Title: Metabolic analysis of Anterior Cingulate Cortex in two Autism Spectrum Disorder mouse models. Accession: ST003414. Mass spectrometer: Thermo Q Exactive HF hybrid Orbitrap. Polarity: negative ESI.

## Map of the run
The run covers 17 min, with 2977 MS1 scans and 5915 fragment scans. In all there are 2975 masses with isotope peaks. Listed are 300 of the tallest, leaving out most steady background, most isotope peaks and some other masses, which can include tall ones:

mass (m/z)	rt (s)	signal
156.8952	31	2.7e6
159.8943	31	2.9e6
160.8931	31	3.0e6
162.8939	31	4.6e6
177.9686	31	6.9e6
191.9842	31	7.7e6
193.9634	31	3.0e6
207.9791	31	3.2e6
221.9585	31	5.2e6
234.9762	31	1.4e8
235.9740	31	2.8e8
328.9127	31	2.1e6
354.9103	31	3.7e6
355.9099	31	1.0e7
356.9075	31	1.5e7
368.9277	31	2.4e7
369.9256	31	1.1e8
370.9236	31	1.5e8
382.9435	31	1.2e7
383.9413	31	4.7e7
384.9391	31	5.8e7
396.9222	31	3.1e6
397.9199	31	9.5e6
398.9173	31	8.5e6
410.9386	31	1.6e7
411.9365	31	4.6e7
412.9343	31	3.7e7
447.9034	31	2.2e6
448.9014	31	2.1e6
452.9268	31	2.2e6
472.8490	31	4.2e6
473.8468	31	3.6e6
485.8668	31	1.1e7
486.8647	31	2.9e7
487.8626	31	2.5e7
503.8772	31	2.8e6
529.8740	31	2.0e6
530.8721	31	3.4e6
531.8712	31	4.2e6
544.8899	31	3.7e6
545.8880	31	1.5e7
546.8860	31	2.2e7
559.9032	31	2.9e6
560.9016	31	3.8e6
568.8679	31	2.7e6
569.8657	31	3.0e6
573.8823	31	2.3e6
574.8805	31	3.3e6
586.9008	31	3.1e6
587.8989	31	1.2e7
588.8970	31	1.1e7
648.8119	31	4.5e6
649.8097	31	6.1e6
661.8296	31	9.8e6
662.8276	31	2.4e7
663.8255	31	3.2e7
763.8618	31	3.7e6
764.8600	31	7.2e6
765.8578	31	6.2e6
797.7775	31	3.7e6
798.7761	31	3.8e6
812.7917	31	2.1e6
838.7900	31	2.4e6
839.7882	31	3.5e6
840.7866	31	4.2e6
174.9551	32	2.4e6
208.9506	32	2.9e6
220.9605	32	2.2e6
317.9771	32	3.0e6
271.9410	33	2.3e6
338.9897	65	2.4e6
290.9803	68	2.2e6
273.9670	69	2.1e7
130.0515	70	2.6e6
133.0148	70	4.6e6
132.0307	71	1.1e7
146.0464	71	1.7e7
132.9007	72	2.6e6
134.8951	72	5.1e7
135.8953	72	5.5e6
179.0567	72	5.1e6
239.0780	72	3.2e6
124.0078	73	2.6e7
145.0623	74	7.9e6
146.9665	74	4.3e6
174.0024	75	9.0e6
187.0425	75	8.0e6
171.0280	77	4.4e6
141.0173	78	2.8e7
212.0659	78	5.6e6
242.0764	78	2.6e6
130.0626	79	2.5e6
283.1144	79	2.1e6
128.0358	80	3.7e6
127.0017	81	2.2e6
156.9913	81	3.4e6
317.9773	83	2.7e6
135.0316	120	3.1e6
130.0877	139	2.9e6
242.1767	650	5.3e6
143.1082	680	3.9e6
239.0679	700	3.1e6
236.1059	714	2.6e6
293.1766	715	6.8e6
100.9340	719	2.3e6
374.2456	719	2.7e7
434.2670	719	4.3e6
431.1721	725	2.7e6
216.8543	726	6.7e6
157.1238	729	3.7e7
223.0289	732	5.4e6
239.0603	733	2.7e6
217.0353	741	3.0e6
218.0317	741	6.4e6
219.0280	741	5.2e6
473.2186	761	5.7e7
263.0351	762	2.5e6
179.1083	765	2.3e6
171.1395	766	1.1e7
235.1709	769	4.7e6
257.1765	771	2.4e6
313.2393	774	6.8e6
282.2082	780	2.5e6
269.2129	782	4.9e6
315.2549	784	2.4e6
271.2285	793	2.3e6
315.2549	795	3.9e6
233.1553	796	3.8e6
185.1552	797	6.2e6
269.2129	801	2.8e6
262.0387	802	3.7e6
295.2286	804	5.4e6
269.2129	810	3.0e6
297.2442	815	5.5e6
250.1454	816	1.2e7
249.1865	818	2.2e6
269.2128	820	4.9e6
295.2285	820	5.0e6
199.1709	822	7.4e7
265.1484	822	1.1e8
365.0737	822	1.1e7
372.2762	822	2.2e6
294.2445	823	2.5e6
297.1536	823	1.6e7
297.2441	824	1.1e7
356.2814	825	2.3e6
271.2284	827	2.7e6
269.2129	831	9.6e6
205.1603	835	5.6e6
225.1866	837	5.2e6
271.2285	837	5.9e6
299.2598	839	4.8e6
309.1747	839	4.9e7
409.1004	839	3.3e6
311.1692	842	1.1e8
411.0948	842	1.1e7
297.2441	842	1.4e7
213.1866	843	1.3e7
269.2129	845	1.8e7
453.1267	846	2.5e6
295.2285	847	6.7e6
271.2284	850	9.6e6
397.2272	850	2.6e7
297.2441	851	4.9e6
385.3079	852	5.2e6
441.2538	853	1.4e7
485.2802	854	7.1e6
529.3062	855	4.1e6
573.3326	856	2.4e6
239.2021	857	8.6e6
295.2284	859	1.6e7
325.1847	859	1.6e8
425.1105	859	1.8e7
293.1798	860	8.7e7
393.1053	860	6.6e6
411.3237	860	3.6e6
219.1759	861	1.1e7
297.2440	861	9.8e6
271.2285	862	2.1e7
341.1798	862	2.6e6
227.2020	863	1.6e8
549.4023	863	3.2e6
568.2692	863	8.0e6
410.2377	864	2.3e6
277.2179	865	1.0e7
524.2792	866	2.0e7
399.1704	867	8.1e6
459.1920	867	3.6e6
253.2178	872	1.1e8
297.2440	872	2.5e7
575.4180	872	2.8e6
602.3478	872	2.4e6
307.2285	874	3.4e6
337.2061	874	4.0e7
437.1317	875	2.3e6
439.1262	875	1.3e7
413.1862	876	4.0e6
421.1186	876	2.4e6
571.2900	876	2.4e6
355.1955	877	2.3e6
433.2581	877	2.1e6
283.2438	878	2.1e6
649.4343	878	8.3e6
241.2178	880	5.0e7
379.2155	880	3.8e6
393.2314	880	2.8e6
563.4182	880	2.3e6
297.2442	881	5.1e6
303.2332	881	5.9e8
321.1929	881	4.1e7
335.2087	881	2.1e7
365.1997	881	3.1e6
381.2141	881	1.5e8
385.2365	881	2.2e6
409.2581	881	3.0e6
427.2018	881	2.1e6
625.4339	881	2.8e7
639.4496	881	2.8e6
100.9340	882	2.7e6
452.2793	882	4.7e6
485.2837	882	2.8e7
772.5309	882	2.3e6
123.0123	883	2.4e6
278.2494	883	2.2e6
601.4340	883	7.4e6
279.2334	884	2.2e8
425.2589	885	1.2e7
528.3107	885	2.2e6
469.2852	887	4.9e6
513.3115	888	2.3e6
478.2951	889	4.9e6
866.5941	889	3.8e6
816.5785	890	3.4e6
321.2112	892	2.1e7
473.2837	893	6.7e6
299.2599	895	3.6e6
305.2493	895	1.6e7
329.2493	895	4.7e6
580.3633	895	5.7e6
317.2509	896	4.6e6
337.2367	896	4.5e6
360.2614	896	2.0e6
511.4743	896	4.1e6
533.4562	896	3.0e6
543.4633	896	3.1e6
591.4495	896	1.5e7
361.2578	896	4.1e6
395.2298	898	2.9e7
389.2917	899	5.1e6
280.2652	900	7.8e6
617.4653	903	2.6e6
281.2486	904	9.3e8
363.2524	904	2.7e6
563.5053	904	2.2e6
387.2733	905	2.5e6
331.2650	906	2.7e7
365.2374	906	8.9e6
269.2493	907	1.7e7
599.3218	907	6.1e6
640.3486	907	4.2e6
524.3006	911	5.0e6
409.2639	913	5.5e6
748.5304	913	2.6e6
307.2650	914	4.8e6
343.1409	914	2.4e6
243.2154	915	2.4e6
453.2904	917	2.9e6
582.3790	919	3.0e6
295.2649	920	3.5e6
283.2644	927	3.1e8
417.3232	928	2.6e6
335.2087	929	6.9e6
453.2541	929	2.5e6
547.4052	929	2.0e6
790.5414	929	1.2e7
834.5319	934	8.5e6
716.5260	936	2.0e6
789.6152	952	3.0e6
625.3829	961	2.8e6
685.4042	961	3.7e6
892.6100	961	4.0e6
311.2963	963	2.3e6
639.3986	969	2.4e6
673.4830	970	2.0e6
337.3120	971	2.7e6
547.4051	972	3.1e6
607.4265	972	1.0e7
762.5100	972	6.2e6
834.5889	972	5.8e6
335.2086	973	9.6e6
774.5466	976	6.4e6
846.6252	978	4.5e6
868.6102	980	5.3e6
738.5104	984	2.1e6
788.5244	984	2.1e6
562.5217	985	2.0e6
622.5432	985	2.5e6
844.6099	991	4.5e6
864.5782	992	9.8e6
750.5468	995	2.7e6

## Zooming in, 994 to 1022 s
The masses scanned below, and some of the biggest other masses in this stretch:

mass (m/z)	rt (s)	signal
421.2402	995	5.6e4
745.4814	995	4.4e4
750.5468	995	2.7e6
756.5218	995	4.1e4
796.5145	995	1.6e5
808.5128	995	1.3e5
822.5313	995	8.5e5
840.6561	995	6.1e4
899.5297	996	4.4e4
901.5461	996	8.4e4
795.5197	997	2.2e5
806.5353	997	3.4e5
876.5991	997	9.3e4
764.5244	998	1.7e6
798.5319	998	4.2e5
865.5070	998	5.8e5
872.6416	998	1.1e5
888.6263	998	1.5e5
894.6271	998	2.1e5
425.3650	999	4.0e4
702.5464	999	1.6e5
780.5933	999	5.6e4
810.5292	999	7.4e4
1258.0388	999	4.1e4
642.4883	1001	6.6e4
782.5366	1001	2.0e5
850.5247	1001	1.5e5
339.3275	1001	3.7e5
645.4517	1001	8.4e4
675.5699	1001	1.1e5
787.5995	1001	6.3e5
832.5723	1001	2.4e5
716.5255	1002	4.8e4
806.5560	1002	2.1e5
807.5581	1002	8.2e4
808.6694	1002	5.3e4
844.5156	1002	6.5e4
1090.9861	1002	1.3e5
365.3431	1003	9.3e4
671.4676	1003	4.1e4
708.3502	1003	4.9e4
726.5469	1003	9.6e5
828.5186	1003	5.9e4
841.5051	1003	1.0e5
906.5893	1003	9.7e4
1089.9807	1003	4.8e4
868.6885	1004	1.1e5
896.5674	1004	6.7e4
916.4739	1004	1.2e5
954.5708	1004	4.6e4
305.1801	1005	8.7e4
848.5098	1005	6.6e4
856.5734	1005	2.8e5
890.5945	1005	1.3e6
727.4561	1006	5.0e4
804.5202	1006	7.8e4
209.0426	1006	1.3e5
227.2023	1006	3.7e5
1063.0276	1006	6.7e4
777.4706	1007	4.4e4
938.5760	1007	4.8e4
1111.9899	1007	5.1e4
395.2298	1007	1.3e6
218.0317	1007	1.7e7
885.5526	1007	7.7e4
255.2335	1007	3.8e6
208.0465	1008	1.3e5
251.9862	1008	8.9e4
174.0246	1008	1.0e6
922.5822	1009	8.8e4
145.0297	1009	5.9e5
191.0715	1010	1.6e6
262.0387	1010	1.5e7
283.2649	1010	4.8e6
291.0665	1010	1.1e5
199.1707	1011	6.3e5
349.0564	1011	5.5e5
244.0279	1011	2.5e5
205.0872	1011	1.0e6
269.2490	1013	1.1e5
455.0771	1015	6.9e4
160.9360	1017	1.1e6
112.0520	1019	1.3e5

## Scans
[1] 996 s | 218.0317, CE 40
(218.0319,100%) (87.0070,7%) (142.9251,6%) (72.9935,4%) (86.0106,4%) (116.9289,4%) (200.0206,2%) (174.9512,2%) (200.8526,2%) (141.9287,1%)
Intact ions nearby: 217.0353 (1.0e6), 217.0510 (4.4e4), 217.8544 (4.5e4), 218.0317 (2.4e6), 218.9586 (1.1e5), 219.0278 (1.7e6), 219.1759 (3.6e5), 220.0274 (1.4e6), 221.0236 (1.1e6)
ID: Reads as inorganic or metal-containing ion. This scan alone may not settle the call.

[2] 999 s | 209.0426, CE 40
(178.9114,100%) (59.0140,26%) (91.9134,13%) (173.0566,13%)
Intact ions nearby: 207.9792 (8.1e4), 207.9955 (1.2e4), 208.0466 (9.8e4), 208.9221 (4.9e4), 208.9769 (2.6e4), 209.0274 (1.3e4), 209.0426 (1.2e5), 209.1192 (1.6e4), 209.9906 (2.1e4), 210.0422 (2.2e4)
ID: Reads as inorganic or metal-containing ion.

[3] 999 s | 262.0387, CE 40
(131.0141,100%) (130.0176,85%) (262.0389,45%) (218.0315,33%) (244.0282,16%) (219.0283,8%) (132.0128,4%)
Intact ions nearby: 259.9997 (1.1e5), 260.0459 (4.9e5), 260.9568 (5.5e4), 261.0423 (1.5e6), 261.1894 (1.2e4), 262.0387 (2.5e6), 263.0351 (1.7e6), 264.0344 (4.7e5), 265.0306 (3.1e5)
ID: Reads as metal adduct ion.

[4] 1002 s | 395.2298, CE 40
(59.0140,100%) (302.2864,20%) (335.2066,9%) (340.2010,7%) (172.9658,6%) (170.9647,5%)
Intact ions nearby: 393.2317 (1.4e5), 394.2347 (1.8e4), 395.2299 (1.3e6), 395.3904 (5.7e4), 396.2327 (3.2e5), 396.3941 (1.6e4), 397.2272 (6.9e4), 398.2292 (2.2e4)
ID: Ranked ion formulas (unconfirmed): C18H35O9-, score 0.23. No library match.

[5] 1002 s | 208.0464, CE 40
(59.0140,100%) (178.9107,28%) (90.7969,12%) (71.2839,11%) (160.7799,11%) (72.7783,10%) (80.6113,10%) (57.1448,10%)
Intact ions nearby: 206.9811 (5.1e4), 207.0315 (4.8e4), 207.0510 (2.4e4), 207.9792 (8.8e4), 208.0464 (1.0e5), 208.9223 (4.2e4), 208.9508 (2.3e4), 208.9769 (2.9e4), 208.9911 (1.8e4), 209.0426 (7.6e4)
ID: Best ion formula, uncertain: C6H10NO7-. This scan alone may not settle the call.
Peaks:
  59.0140 C2H3O2-

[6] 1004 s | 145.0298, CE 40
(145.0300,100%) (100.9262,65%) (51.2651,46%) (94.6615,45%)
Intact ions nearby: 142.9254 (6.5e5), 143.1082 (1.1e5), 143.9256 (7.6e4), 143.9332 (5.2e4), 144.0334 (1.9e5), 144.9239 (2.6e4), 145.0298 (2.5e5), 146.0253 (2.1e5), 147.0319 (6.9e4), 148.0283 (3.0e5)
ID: Best ion formula, uncertain: C9H5O2-. This scan alone may not settle the call. Some main peaks are unassigned, so the spectrum may be mixed.

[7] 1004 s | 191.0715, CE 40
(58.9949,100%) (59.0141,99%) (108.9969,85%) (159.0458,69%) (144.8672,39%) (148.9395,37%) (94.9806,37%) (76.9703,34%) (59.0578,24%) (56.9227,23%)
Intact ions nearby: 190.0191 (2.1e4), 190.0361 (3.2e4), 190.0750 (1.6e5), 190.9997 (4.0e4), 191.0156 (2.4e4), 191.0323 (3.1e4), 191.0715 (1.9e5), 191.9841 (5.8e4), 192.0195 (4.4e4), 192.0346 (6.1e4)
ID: Neutral losses: CH4O to 159.0458. No confident formula. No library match.

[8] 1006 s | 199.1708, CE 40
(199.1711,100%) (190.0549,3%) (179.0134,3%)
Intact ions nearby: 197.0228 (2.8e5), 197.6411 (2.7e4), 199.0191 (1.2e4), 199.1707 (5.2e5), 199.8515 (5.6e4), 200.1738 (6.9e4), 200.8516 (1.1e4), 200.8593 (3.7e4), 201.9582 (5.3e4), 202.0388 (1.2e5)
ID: Best ion formula, uncertain: C12H23O2-. This scan alone may not settle the call.

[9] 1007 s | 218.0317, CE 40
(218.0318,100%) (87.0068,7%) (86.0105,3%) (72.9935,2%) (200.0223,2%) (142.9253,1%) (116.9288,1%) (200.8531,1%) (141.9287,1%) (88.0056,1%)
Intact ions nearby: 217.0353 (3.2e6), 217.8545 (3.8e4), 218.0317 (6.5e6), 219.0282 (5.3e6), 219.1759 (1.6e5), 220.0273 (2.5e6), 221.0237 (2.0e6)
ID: Reads as inorganic or metal-containing ion. This scan alone may not settle the call.

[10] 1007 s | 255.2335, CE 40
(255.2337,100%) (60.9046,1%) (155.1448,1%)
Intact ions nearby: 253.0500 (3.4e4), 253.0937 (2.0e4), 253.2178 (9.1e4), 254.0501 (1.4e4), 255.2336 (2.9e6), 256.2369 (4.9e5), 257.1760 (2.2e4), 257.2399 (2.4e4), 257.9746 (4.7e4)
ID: Best ion formula, uncertain: C16H31O2-. This scan alone may not settle the call.

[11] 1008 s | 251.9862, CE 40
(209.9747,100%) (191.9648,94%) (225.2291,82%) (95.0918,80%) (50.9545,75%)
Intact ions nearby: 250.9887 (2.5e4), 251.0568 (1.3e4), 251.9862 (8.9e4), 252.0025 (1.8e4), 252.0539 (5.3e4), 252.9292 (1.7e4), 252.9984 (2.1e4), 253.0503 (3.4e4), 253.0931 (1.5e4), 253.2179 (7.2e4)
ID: Reads as inorganic or metal-containing ion.

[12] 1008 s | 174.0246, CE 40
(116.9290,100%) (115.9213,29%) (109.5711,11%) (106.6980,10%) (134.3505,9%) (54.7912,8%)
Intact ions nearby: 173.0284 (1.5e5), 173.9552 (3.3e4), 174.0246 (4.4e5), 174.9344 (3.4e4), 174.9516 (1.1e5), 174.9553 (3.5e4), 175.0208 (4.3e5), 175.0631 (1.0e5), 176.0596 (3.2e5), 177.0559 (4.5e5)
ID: Reads as inorganic or metal-containing ion. This scan alone may not settle the call.

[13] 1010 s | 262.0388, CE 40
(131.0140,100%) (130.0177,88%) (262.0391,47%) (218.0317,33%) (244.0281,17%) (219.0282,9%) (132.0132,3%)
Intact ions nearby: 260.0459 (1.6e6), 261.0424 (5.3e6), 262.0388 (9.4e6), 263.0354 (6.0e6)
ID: Reads as metal adduct ion.

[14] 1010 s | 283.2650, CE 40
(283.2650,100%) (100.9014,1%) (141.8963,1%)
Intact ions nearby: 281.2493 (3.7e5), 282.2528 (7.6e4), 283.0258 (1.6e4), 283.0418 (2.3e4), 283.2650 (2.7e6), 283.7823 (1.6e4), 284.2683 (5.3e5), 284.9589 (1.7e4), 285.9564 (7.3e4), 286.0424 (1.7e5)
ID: Best ion formula, uncertain: C18H35O2-. This scan alone may not settle the call.

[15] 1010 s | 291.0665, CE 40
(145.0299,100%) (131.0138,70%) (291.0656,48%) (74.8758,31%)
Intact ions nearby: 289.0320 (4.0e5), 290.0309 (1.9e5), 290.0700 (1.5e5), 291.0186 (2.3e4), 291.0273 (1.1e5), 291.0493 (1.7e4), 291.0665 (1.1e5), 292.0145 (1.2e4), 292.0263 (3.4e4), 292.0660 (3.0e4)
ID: Best ion formula, uncertain: C18H11O4-. This scan alone may not settle the call. The spectrum may be mixed.
Peaks:
  291.0656 precursor
  145.0299 C9H5O2-

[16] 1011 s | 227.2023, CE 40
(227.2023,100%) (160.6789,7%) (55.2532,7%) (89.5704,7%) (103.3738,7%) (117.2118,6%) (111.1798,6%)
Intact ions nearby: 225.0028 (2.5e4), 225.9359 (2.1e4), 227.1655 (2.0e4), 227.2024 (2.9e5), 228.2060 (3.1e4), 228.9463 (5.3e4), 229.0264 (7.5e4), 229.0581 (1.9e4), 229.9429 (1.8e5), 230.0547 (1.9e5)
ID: Best ion formula, uncertain: C14H27O2-. This scan alone may not settle the call.

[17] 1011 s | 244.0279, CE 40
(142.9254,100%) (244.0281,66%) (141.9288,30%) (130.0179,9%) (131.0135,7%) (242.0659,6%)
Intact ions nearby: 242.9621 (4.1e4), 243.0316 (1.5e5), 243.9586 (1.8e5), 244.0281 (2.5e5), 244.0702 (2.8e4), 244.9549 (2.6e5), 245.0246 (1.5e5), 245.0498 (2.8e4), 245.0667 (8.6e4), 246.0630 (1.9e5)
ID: Reads as inorganic or metal-containing ion.

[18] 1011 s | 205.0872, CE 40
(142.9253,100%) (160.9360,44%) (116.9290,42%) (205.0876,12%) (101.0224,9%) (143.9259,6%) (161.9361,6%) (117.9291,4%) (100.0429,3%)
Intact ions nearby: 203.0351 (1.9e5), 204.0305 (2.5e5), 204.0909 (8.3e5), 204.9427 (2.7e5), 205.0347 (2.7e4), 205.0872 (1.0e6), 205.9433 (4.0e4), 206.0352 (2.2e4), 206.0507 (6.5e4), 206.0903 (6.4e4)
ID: Reads as inorganic or metal-containing ion.

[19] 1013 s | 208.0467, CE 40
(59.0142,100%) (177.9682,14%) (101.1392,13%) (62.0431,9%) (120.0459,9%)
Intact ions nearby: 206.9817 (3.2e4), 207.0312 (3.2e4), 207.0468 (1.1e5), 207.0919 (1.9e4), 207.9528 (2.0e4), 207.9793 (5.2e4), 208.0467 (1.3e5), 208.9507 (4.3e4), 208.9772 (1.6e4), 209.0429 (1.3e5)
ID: Best ion formula, uncertain: C6H10NO7-. This scan alone may not settle the call.
Peaks:
  59.0142 C2H3O2-

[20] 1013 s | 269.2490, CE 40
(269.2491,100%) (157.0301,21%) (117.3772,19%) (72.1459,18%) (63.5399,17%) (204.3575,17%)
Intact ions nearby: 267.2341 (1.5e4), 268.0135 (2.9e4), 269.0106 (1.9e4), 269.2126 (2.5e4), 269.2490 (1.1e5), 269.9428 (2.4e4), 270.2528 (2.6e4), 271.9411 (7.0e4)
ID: Best ion formula, uncertain: C17H33O2-. This scan alone may not settle the call.

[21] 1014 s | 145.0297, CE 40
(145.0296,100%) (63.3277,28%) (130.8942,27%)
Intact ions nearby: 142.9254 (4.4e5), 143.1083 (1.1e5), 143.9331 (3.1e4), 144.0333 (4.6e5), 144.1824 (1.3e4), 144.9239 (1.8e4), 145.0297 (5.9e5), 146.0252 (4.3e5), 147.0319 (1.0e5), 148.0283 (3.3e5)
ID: Best ion formula, uncertain: C9H5O2-. This scan alone may not settle the call.

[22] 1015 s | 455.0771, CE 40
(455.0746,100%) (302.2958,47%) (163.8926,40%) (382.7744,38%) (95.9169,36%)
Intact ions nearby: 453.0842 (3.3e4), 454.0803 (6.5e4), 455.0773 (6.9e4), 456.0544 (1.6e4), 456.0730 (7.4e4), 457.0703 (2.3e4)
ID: Reads as inorganic or metal-containing ion.

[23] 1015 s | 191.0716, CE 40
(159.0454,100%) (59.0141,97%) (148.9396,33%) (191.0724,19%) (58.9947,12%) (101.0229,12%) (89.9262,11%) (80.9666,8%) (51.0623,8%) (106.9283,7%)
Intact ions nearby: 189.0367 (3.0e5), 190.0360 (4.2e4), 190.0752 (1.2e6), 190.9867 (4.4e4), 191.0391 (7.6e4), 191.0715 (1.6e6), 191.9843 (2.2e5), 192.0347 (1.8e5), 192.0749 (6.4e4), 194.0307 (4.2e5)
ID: Neutral losses: CH4O to 159.0454. No confident formula. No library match.

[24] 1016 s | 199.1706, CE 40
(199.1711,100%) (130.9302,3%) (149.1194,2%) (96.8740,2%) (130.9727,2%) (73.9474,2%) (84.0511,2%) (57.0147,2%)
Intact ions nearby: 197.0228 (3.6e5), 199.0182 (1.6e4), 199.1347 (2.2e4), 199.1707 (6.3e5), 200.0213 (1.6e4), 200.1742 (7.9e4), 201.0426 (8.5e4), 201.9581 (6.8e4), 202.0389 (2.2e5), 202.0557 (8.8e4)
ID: Composition C12H23O2-; not identified further. This scan alone may not settle the call.

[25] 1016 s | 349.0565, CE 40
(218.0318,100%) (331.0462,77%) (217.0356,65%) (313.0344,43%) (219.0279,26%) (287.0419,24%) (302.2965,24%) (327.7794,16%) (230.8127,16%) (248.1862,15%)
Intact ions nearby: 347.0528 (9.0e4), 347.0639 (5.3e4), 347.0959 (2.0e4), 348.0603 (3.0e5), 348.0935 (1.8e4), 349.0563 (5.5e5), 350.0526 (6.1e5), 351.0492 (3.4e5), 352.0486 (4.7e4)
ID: Neutral losses: H2O to 331.0462, 2 H2O to 313.0344. Ranked ion formulas (unconfirmed): C10H14N4O8P-, score 0.50; C17H12ClF2N2O2-, score 0.43. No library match.

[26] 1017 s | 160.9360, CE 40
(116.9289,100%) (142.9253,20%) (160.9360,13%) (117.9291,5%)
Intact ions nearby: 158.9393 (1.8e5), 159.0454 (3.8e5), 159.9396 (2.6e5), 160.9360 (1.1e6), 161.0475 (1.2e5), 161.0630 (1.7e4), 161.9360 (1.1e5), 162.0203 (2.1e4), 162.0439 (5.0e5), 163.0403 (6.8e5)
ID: Reads as inorganic or metal-containing ion.

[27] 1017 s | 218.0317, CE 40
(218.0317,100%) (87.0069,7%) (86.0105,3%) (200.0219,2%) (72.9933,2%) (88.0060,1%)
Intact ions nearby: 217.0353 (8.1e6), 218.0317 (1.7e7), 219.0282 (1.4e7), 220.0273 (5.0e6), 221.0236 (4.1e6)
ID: Neutral losses: H2O to 200.0219. No confident formula. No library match.

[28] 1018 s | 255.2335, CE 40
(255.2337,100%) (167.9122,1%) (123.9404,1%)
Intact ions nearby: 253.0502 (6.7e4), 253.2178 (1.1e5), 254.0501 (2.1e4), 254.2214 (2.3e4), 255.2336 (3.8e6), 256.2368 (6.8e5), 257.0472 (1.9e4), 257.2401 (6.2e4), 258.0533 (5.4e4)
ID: Best ion formula, uncertain: C16H31O2-. This scan alone may not settle the call.

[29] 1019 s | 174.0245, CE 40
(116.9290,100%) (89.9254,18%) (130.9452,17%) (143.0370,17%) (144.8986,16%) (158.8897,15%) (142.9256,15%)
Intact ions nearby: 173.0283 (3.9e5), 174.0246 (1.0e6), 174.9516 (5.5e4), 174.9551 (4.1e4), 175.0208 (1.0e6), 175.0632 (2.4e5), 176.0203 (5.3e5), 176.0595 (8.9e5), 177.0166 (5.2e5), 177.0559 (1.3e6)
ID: Reads as inorganic or metal-containing ion. This scan alone may not settle the call.

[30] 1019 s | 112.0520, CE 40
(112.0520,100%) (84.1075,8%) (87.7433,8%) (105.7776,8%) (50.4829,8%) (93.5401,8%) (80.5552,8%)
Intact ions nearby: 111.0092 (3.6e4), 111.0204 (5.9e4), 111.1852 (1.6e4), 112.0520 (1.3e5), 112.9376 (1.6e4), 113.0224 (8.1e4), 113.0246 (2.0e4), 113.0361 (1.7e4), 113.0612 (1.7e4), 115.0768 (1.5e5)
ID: Best ion formula, uncertain: C4H6N3O-. This scan alone may not settle the call.

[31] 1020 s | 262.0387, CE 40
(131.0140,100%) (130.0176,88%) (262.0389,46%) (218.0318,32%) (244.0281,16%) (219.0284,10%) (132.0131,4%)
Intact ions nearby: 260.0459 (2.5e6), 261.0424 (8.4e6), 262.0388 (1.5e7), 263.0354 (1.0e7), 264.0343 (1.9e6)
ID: Reads as metal adduct ion.

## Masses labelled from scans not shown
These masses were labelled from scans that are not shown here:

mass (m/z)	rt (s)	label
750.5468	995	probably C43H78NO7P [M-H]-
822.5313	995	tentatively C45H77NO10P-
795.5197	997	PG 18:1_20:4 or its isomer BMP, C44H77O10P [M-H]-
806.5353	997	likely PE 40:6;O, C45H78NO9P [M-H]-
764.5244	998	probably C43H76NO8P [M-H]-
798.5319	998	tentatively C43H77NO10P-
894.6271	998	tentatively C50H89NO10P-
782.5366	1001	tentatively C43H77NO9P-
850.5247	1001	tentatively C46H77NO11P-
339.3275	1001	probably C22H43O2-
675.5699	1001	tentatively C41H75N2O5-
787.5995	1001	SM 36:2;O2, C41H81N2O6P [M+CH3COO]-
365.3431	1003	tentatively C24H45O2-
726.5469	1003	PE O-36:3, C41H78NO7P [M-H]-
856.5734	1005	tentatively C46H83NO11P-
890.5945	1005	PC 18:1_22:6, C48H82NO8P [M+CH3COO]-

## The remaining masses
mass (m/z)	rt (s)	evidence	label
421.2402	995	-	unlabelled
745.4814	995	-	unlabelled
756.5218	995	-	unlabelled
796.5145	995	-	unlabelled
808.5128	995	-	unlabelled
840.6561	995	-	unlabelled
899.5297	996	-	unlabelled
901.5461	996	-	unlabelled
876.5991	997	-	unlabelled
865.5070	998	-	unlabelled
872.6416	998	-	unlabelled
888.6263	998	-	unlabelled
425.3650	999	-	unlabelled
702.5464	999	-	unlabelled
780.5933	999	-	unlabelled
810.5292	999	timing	probably [M+HCOO]- of the molecule that gives 764.5244 (C43H76NO8P)
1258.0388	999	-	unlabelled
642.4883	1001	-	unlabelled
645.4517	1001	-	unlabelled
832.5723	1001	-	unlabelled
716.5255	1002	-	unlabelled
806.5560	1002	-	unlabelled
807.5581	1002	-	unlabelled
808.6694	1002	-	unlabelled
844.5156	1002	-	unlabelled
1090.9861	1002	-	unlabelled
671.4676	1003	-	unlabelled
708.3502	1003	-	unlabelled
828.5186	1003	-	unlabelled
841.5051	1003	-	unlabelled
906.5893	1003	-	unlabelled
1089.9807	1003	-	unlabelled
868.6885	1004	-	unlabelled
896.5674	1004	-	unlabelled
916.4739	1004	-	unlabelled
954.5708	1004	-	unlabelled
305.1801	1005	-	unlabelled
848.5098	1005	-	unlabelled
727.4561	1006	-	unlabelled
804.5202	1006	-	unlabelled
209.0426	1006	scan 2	probably an inorganic or metal-containing ion
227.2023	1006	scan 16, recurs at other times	tentatively C14H27O2- (perhaps background, or a peak's tail)
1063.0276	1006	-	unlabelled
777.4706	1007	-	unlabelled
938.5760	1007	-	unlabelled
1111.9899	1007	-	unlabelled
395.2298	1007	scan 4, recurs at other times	unlabelled (perhaps background, or a peak's tail)
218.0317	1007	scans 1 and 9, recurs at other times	probably an inorganic or metal-containing ion (perhaps background, or a peak's tail)
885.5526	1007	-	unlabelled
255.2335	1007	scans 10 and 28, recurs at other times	tentatively C16H31O2- (perhaps background, or a peak's tail)
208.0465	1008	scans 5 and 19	tentatively C6H10NO7-
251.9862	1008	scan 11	probably an inorganic or metal-containing ion
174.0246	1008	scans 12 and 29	probably an inorganic or metal-containing ion
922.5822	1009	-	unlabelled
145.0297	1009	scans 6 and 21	tentatively C9H5O2- (the spectrum may be mixed)
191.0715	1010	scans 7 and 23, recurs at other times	unlabelled (perhaps background, or a peak's tail)
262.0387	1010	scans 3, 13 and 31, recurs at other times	probably a metal adduct ion (perhaps background, or a peak's tail)
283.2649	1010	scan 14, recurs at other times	tentatively C18H35O2- (perhaps background, or a peak's tail)
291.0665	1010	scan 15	tentatively C18H11O4- (the spectrum may be mixed)
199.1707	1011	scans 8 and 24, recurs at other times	tentatively C12H23O2- (perhaps background, or a peak's tail)
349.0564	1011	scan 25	unlabelled
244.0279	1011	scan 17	probably an inorganic or metal-containing ion
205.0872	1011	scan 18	probably an inorganic or metal-containing ion
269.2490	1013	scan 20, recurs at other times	tentatively C17H33O2- (perhaps background, or a peak's tail)
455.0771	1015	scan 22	probably an inorganic or metal-containing ion
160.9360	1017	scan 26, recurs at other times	probably an inorganic or metal-containing ion (perhaps background, or a peak's tail)
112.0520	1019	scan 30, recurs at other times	tentatively C4H6N3O- (perhaps background, or a peak's tail)

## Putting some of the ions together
- At 998 s, 2 masses probably come from one molecule, C43H76NO8P: 764.5244 [M-H]- and 810.5292 [M+HCOO]-.